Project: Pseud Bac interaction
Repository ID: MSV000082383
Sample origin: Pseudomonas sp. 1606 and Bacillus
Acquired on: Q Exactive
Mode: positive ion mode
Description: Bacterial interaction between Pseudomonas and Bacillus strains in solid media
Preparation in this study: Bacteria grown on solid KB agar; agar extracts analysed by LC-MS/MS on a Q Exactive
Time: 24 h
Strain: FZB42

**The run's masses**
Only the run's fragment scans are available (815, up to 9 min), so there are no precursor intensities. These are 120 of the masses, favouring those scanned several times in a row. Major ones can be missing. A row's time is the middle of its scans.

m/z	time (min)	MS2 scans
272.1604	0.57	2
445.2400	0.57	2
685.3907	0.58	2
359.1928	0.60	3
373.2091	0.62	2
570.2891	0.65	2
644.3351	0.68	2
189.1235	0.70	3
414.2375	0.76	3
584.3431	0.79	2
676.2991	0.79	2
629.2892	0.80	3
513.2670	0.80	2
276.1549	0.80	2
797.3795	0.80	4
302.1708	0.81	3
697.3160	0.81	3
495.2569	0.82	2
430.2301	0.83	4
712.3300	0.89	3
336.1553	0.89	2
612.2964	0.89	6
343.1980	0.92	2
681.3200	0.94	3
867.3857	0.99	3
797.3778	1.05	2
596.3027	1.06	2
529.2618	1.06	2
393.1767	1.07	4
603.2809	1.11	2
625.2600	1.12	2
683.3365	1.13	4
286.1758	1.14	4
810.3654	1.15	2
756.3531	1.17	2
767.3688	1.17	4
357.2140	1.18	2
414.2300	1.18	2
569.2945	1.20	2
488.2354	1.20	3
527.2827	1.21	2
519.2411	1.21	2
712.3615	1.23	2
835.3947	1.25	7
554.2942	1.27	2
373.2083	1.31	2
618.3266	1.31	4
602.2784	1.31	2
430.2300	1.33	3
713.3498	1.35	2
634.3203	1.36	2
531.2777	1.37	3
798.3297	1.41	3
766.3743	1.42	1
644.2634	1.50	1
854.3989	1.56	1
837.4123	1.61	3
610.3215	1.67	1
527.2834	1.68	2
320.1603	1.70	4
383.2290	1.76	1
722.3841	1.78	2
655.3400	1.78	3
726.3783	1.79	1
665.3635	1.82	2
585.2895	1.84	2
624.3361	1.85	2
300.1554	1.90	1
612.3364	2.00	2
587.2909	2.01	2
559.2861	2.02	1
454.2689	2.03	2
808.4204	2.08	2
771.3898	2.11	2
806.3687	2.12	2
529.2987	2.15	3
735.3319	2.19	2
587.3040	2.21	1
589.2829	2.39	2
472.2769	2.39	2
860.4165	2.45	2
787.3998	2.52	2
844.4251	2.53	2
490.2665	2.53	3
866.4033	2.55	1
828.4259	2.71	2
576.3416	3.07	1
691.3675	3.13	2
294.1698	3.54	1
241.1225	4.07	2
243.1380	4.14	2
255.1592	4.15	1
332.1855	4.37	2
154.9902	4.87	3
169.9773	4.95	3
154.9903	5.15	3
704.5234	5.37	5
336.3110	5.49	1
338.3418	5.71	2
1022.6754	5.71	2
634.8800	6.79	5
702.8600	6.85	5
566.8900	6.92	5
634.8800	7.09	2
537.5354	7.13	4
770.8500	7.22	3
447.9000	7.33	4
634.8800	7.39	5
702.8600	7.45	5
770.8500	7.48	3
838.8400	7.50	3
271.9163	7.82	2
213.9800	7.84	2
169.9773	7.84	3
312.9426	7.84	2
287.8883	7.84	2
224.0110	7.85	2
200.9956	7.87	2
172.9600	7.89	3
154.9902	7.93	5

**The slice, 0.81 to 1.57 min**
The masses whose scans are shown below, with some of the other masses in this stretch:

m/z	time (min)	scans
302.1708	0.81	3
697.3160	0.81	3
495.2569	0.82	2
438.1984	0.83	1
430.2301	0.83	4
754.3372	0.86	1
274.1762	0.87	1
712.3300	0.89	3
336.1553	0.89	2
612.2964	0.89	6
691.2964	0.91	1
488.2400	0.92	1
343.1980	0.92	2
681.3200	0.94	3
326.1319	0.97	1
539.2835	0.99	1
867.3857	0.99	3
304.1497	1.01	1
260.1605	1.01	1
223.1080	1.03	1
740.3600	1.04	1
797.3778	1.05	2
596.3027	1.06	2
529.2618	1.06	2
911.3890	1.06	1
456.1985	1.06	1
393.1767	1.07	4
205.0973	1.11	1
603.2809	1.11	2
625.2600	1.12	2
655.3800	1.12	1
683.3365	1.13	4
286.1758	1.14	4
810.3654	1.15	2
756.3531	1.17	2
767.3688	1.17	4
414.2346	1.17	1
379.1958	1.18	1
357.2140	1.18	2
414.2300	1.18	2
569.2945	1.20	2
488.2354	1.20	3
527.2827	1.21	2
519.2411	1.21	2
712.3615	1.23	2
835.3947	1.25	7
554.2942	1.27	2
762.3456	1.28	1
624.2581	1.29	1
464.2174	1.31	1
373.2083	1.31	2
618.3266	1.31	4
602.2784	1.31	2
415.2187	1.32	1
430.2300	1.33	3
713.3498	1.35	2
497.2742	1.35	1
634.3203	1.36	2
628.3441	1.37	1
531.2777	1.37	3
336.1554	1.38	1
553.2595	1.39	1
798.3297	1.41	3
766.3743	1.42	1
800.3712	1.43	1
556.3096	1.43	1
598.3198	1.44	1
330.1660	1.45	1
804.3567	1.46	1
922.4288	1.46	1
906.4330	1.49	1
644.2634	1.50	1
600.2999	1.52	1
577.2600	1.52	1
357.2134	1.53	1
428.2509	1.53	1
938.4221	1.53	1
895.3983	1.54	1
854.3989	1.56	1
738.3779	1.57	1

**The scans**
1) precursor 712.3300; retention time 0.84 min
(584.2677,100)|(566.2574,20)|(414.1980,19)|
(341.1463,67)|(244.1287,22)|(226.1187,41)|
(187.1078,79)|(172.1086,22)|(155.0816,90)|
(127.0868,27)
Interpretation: Low-mass fragments fit 172.1086 C7H14N3O2+. No formula scored well. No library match.

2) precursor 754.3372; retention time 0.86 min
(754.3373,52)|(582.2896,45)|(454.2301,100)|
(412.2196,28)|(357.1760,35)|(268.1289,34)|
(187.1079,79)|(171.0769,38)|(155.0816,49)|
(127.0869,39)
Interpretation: Low-mass fragments fit 171.0769 C7H11N2O3+. No formula scored well. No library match.

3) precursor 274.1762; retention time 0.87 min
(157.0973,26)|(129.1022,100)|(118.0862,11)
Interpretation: Tentatively Gly-Val-Val, CC(C)C(NC(=O)C(NC(=O)CN)C(C)C)C(=O)O or a related isomer (C12H23N3O4, [M+H]+).
Peak assignments: 157.0973 C7H13N2O2+; 129.1022 C6H13N2O+; 118.0862 C5H12NO2+

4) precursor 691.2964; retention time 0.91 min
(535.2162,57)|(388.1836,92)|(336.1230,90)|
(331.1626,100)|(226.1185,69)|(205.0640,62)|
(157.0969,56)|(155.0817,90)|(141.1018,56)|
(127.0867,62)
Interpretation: Low-mass fragments fit 157.0969 C7H13N2O2+. No formula scored well. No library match.

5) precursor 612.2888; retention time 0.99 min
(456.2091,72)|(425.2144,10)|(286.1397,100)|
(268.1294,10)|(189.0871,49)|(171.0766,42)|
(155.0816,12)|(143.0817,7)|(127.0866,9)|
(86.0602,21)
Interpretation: Low-mass fragments fit 171.0766 C7H11N2O3+, 143.0817 C6H11N2O2+, 86.0602 C4H8NO+. No formula scored well. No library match.

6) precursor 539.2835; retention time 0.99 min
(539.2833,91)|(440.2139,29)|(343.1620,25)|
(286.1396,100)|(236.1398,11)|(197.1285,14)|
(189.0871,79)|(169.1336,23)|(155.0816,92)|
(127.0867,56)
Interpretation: Tentative composition C24H39N6O8+.
Peak assignments: 539.2833 C24H39N6O8+ precursor; 440.2139 C19H30N5O7+ (C5H9NO lost); 343.1620 C14H23N4O6+; 286.1396 C12H20N3O5+; 236.1398 C12H18N3O2+; 197.1285 C10H17N2O2+; 189.0871 C7H13N2O4+; 169.1336 C9H17N2O+

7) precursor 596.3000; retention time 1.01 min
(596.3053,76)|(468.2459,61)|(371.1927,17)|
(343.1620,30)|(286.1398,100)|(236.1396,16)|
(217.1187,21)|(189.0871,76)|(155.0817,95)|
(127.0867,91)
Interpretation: No formula scored well. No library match.

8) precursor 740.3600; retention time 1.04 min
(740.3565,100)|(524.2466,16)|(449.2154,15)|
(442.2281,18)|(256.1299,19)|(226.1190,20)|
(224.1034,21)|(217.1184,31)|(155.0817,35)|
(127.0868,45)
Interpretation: Candidate ion formulas, none certain: C35H54N3O14+, score 0.09. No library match.

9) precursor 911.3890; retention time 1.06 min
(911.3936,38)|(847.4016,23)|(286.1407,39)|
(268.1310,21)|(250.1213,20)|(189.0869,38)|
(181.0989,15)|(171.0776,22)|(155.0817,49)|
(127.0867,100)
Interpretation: No formula scored well. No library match.

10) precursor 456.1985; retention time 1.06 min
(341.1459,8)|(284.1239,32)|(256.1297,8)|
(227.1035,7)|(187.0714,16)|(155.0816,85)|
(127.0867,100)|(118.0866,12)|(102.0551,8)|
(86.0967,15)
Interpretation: Tentative composition C20H30N3O9+.
Peak assignments: 284.1239 C12H18N3O5+; 256.1297 C11H18N3O4+; 227.1035 C10H15N2O4+; 187.0714 C7H11N2O4+; 118.0866 C5H12NO2+; 102.0551 C4H8NO2+; 86.0967 C5H12N+

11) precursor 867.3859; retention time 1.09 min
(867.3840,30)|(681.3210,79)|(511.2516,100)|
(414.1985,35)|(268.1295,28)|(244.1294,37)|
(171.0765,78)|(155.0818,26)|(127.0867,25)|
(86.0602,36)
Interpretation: Tentative composition C36H55N10O15+.
Peak assignments: 867.3840 C36H55N10O15+ precursor; 268.1295 C12H18N3O4+; 244.1294 C10H18N3O4+; 171.0765 C7H11N2O3+; 86.0602 C4H8NO+

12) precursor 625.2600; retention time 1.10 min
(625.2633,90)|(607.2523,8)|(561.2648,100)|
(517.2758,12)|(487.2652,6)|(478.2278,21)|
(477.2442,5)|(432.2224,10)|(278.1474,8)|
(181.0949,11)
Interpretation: Candidate ion formulas, none certain: C29H41N2O13+, score 0.40. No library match.

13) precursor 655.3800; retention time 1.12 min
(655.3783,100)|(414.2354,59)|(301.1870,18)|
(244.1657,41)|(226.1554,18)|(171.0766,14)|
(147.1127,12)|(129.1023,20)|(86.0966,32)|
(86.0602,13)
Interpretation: Likely formula C29H50N8O9 ([M+H]+, ion C29H51N8O9+).
Peak assignments: 655.3783 C29H51N8O9+ precursor; 414.2354 C18H32N5O6+; 301.1870 C13H25N4O4+; 244.1657 C11H22N3O3+; 226.1554 C11H20N3O2+; 171.0766 C7H11N2O3+; 147.1127 C6H15N2O2+; 129.1023 C6H13N2O+; 86.0966 C5H12N+; 86.0602 C4H8NO+

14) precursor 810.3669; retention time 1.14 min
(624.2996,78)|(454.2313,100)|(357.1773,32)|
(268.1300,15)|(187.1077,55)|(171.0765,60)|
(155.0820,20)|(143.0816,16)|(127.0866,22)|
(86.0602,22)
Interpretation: Likely formula C34H51N9O14 ([M+H]+, ion C34H52N9O14+).
Peak assignments: 187.1077 C8H15N2O3+; 171.0765 C7H11N2O3+; 143.0816 C6H11N2O2+; 86.0602 C4H8NO+
Ranked candidates for C34H51N9O14 [M+H]+: 0.14 CC(NC(=O)C1CCCN1C(=O)CNC(=O)C1CC(O)CN1C(=O)C1CCCN1C(=O)CNC(=O)C1CC(O)CN1C(=O)C(CCC(=O)O)NC(=O)CN)C(=O)O (in silico); 0.86 not listed

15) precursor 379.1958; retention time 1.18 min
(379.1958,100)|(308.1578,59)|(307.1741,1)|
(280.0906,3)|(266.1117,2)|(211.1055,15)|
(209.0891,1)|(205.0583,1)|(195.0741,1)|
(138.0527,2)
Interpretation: Tentative composition C16H28N4NaO5+.
Peak assignments: 379.1958 C16H28N4NaO5+ precursor; 308.1578 C13H23N3NaO4+ (C3H5NO lost); 280.0906 C10H15N3NaO5+ (C6H13N lost); 211.1055 C8H16N2NaO3+

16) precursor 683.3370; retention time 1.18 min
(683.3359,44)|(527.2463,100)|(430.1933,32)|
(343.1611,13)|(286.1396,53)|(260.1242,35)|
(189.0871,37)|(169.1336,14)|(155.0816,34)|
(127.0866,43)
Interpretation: Likely formula C29H46N8O11 ([M+H]+, ion C29H47N8O11+).
Peak assignments: 683.3359 C29H47N8O11+ precursor; 527.2463 C22H35N6O9+; 430.1933 C17H28N5O8+; 286.1396 C12H20N3O5+; 260.1242 C10H18N3O5+; 189.0871 C7H13N2O4+; 169.1336 C9H17N2O+

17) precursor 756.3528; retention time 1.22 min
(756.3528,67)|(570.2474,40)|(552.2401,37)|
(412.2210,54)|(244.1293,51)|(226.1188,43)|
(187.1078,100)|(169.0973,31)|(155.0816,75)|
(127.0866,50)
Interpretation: Tentative composition C31H50N9O13+.
Peak assignments: 756.3528 C31H50N9O13+ precursor; 570.2474 C18H36N9O12+; 412.2210 C19H26N9O2+; 244.1293 C10H18N3O4+; 226.1188 C10H16N3O3+; 187.1078 C8H15N2O3+; 169.0973 C8H13N2O2+

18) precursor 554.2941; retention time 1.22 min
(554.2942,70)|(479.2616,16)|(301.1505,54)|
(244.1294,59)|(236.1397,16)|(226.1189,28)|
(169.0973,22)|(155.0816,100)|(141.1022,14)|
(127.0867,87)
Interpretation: Likely formula C24H39N7O8 ([M+H]+, ion C24H40N7O8+). Likely class: Polypeptides.
Peak assignments: 554.2942 C24H40N7O8+ precursor; 479.2616 C22H35N6O6+ (C2H5NO2 lost); 301.1505 C12H21N4O5+; 244.1294 C10H18N3O4+; 236.1397 C12H18N3O2+; 226.1189 C10H16N3O3+; 169.0973 C8H13N2O2+; 141.1022 C7H13N2O+
Ranked candidates for C24H39N7O8 [M+H]+: 0.13 CC(NC(=O)C1CCCN1C(=O)CNC(=O)C(NC(=O)C1CCCN1C(=O)CN)C(C)C)C(=O)NCC(=O)O (in silico); 0.87 not listed

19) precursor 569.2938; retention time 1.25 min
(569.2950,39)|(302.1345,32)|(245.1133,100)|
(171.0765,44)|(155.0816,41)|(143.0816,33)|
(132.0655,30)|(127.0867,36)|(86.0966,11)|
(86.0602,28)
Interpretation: Tentative composition C25H41N6O9+.
Peak assignments: 569.2950 C25H41N6O9+ precursor; 302.1345 C12H20N3O6+; 245.1133 C10H17N2O5+; 171.0765 C7H11N2O3+; 143.0816 C6H11N2O2+; 132.0655 C5H10NO3+; 86.0966 C5H12N+; 86.0602 C4H8NO+
Ranked candidates for C25H40N6O9 [M+H]+: 0.14 CC(C)CC(NC(=O)C1CCCN1C(=O)CN)C(=O)NCC(=O)N1CC(O)CC1C(=O)N1CC(O)CC1C(=O)O (in silico); 0.86 not listed

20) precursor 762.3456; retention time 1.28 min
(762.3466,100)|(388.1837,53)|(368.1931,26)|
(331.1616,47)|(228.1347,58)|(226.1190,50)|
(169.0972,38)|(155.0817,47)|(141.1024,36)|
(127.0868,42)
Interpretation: Tentative composition C30H52N9O12S+.
Peak assignments: 762.3466 C30H52N9O12S+ precursor; 141.1024 C7H13N2O+

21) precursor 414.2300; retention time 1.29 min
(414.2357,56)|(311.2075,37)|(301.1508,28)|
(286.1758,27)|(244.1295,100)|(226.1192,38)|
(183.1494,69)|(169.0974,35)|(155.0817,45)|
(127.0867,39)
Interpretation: Low-mass fragments fit 169.0974 C8H13N2O2+. No formula scored well. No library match.

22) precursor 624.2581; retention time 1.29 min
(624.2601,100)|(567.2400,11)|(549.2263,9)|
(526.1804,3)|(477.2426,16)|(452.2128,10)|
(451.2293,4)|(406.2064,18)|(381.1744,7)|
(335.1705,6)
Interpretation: Tentative composition C24H39N7NaO11+.

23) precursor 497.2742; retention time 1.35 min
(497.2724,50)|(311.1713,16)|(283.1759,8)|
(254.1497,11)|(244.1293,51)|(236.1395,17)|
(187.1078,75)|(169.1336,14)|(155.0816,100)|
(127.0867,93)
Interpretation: [M+H]+ of C22H36N6O7; probably CC(NC(=O)C1CCCN1C(=O)CNC(=O)C(NC(=O)C1CCCN1C(=O)CN)C(C)C)C(=O)O or a near isomer. Likely class: Polypeptides.
Peak assignments: 497.2724 C22H37N6O7+ precursor; 311.1713 C14H23N4O4+; 254.1497 C12H20N3O3+; 244.1293 C10H18N3O4+; 236.1395 C12H18N3O2+; 187.1078 C8H15N2O3+; 169.1336 C9H17N2O+

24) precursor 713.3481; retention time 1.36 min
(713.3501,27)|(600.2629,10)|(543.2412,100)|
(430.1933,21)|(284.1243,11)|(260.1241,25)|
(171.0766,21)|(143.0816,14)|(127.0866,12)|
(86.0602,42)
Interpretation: Low-mass fragments fit 171.0766 C7H11N2O3+, 143.0816 C6H11N2O2+, 86.0602 C4H8NO+. No formula scored well. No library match.

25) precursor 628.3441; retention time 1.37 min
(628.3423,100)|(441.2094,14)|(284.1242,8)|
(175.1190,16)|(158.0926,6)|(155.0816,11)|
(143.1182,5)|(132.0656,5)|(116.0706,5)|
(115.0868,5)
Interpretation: Likely formula C26H45N9O9 ([M+H]+, ion C26H46N9O9+).
Peak assignments: 628.3423 C26H46N9O9+ precursor; 441.2094 C18H29N6O7+; 284.1242 C12H18N3O5+; 175.1190 C6H15N4O2+; 158.0926 C6H12N3O2+; 143.1182 C7H15N2O+; 132.0656 C5H10NO3+; 116.0706 C5H10NO2+; 115.0868 C5H11N2O+

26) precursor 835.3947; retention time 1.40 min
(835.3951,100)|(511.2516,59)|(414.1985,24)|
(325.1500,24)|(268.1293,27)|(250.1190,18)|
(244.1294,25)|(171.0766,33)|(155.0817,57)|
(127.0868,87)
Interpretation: Likely formula C36H54N10O13 ([M+H]+, ion C36H55N10O13+).
Peak assignments: 835.3951 C36H55N10O13+ precursor; 268.1293 C12H18N3O4+; 250.1190 C12H16N3O3+; 244.1294 C10H18N3O4+; 171.0766 C7H11N2O3+
Ranked candidates for C36H54N10O13 [M+H]+: 0.18 CC(NC(=O)C1CCCN1C(=O)CNC(=O)C1CC(O)CN1C(=O)C1CCCN1C(=O)CNC(=O)C1CC(O)CN1C(=O)C1CCCN1C(=O)CN)C(=O)NCC(=O)O (in silico); 0.82 not listed

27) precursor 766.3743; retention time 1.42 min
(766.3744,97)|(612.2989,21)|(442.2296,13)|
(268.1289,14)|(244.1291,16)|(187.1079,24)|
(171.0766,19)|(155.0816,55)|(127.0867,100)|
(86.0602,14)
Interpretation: Likely formula C33H51N9O12 ([M+H]+, ion C33H52N9O12+).
Peak assignments: 766.3744 C33H52N9O12+ precursor; 612.2989 C26H42N7O10+; 268.1289 C12H18N3O4+; 244.1291 C10H18N3O4+; 187.1079 C8H15N2O3+; 171.0766 C7H11N2O3+; 86.0602 C4H8NO+

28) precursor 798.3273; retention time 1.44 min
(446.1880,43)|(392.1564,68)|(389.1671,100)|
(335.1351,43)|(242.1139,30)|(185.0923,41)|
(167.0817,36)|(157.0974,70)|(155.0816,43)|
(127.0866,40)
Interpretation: Low-mass fragments fit 167.0817 C8H11N2O2+, 157.0974 C7H13N2O2+. No formula scored well. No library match.

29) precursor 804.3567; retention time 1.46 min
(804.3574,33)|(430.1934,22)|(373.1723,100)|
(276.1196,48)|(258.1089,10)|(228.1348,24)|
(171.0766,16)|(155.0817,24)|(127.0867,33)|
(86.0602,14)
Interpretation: Likely formula C32H53N9O13S ([M+H]+, ion C32H54N9O13S+).
Peak assignments: 804.3574 C32H54N9O13S+ precursor; 171.0766 C7H11N2O3+; 86.0602 C4H8NO+

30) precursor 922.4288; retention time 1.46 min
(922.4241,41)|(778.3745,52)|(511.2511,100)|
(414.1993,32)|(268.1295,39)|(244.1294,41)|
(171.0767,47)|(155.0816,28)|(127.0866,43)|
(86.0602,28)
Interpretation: Likely formula C39H59N11O15 ([M+H]+, ion C39H60N11O15+).
Peak assignments: 922.4241 C39H60N11O15+ precursor; 268.1295 C12H18N3O4+; 244.1294 C10H18N3O4+; 171.0767 C7H11N2O3+; 86.0602 C4H8NO+
Ranked candidates for C39H59N11O15 [M+H]+: 0.10 CC(NC(=O)C1CCCN1C(=O)CNC(=O)C1CC(O)CN1C(=O)C1CCCN1C(=O)CNC(=O)C1CC(O)CN1C(=O)C1CCCN1C(=O)CNC(=O)C(N)CO)C(=O)NCC(=O)O (in silico); 0.90 not listed

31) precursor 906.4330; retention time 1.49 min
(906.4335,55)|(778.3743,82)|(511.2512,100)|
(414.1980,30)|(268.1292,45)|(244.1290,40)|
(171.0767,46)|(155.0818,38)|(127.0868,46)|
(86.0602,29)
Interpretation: Tentative composition C39H60N11O14+.
Peak assignments: 906.4335 C39H60N11O14+ precursor; 268.1292 C12H18N3O4+; 244.1290 C10H18N3O4+; 171.0767 C7H11N2O3+; 86.0602 C4H8NO+

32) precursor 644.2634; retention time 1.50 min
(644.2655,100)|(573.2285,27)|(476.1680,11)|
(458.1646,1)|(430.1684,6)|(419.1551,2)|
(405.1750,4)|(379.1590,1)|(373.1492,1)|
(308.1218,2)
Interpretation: Likely formula C27H39N7O10 ([M+Na]+, ion C27H39N7NaO10+). Likely class: Polypeptides. This ion alone may not settle the call.
Peak assignments: 644.2655 C27H39N7NaO10+ precursor; 573.2285 C24H34N6NaO9+ (C3H5NO lost); 308.1218 C12H19N3NaO5+

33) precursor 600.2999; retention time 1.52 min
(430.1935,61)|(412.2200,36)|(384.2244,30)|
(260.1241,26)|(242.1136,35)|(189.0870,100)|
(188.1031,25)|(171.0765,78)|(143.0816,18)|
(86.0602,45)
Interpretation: Likely formula C25H41N7O10 ([M+H]+, ion C25H42N7O10+).
Peak assignments: 430.1935 C17H28N5O8+; 412.2200 C18H30N5O6+; 260.1241 C10H18N3O5+; 242.1136 C10H16N3O4+; 189.0870 C7H13N2O4+; 188.1031 C7H14N3O3+; 171.0765 C7H11N2O3+; 143.0816 C6H11N2O2+; 86.0602 C4H8NO+

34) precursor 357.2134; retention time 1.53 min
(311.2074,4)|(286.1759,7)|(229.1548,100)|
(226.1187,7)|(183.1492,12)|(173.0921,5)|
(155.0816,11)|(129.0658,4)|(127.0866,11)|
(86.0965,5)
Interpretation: Tentatively CCC(C)C(NC(=O)C1CCCN1C(=O)CNC(=O)C(C)N)C(=O)O or a related isomer (C16H28N4O5, [M+H]+). Likely class: Polypeptides.
Peak assignments: 286.1759 C13H24N3O4+ (C3H5NO lost); 229.1548 C11H21N2O3+; 226.1187 C10H16N3O3+; 183.1492 C10H19N2O+; 173.0921 C7H13N2O3+; 129.0658 C5H9N2O2+; 86.0965 C5H12N+
Ranked candidates for C16H28N4O5 [M+H]+: 0.34 CCC(C)C(NC(=O)C1CCCN1C(=O)CNC(=O)C(C)N)C(=O)O; 0.04 CC(C)CC(NC(=O)C1CCCN1C(=O)CNC(=O)C(C)N)C(=O)O (in silico); 0.62 not listed

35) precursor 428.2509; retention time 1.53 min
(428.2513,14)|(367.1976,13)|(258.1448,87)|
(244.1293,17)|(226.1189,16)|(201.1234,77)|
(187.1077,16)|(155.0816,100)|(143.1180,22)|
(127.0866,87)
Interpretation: Likely formula C19H33N5O6 ([M+H]+, ion C19H34N5O6+). A better scan would help confirm this.
Peak assignments: 428.2513 C19H34N5O6+ precursor; 367.1976 C17H27N4O5+ (C2H7NO lost); 258.1448 C11H20N3O4+; 244.1293 C10H18N3O4+; 226.1189 C10H16N3O3+; 201.1234 C9H17N2O3+; 187.1077 C8H15N2O3+; 143.1180 C7H15N2O+

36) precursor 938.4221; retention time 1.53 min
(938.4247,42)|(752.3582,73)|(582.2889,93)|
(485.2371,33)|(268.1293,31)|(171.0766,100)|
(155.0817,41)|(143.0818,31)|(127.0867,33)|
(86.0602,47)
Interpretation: Tentative composition C39H60N11O16+.
Peak assignments: 938.4247 C39H60N11O16+ precursor; 268.1293 C12H18N3O4+; 171.0766 C7H11N2O3+; 143.0818 C6H11N2O2+; 86.0602 C4H8NO+

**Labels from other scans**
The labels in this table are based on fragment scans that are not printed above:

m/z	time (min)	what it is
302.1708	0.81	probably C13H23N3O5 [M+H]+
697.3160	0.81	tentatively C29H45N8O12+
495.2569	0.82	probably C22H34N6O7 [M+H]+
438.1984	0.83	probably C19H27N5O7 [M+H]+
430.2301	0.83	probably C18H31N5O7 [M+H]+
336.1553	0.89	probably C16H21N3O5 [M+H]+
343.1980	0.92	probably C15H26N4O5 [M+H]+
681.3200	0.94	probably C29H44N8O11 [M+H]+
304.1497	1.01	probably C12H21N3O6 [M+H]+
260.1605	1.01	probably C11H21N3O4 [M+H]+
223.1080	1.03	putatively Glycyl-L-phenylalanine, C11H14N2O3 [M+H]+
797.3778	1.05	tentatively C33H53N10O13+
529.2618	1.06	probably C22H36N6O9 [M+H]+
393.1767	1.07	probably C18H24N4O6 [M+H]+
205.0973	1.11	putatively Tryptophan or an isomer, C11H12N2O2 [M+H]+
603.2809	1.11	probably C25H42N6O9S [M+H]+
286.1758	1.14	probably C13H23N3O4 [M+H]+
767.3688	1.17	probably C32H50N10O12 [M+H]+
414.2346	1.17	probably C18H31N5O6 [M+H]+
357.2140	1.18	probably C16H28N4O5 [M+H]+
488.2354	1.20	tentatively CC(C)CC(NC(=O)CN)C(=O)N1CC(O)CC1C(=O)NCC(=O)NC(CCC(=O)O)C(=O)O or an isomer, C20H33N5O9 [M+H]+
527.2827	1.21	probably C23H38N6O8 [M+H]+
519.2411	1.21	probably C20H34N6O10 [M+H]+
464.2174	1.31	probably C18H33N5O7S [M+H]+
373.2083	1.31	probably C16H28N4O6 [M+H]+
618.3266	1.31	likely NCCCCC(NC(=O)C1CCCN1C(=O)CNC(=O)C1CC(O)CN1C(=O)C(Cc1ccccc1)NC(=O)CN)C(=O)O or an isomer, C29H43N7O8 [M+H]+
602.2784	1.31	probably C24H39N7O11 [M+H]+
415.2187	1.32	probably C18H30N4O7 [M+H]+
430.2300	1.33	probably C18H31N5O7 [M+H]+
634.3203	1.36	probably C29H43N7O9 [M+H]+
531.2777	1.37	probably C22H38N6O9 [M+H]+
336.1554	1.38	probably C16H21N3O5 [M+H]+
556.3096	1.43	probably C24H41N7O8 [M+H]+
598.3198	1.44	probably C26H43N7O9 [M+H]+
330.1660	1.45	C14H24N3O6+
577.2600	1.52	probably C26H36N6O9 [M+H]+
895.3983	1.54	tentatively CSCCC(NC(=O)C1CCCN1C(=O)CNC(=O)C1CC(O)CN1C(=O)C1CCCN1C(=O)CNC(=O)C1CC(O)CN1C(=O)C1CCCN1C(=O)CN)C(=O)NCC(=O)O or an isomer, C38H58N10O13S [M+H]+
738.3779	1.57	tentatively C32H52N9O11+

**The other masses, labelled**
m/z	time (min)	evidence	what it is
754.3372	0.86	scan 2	unassigned
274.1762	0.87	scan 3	tentatively Gly-Val-Val or an isomer, C12H23N3O4 [M+H]+
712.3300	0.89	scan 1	unassigned
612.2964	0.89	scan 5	unassigned
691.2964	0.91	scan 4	unassigned
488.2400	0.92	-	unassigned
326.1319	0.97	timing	probably [M+Na]+ of the molecule that gives 304.1497 (C12H21N3O6)
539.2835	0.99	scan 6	tentatively C24H39N6O8+
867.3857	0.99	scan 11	tentatively C36H55N10O15+
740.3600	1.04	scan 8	unassigned
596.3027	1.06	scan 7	unassigned
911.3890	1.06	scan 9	unassigned
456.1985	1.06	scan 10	tentatively C20H30N3O9+
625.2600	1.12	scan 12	unassigned
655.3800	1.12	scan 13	probably C29H50N8O9 [M+H]+
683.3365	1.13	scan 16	probably C29H46N8O11 [M+H]+
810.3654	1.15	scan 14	probably C34H51N9O14 [M+H]+
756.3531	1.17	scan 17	tentatively C31H50N9O13+
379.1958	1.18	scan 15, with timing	probably [M+Na]+ of the molecule that gives 357.2140 (C16H28N4O5)
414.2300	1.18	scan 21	unassigned
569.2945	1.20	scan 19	tentatively C25H41N6O9+
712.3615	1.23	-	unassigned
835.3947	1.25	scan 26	probably C36H54N10O13 [M+H]+
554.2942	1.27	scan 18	probably C24H39N7O8 [M+H]+
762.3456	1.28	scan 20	tentatively C30H52N9O12S+
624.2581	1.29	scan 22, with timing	probably [M+Na]+ of the molecule that gives 602.2784 (C24H39N7O11)
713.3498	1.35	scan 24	unassigned
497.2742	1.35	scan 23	likely CC(NC(=O)C1CCCN1C(=O)CNC(=O)C(NC(=O)C1CCCN1C(=O)CN)C(C)C)C(=O)O or an isomer, C22H36N6O7 [M+H]+
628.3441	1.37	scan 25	probably C26H45N9O9 [M+H]+
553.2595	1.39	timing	probably [M+Na]+ of the molecule that gives 531.2777 (C22H38N6O9)
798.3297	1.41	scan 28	unassigned
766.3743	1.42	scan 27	probably C33H51N9O12 [M+H]+
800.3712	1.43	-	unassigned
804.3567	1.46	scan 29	probably C32H53N9O13S [M+H]+
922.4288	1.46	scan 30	probably C39H59N11O15 [M+H]+
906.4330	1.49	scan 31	tentatively C39H60N11O14+
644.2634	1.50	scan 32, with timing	probably C27H39N7O10 [M+Na]+, though it may just be [M+2Na-H]+ of the molecule that gives 600.2999 (C25H41N7O10)
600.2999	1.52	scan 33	probably C25H41N7O10 [M+H]+
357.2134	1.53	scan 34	tentatively CCC(C)C(NC(=O)C1CCCN1C(=O)CNC(=O)C(C)N)C(=O)O or an isomer, C16H28N4O5 [M+H]+
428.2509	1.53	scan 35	probably C19H33N5O6 [M+H]+
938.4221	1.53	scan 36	tentatively C39H60N11O16+
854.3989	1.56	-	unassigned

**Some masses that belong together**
- At 1.01 min, 2 masses probably come from one molecule, C12H21N3O6: 304.1497 [M+H]+ and 326.1319 [M+Na]+.
- At 1.18 min, 2 masses probably come from one molecule, C16H28N4O5: 357.2140 [M+H]+ and 379.1958 [M+Na]+.
- At 1.31 min, 2 masses probably come from one molecule, C24H39N7O11: 602.2784 [M+H]+ and 624.2581 [M+Na]+.
- At 1.37 min, 2 masses probably come from one molecule, C22H38N6O9: 531.2777 [M+H]+ and 553.2595 [M+Na]+.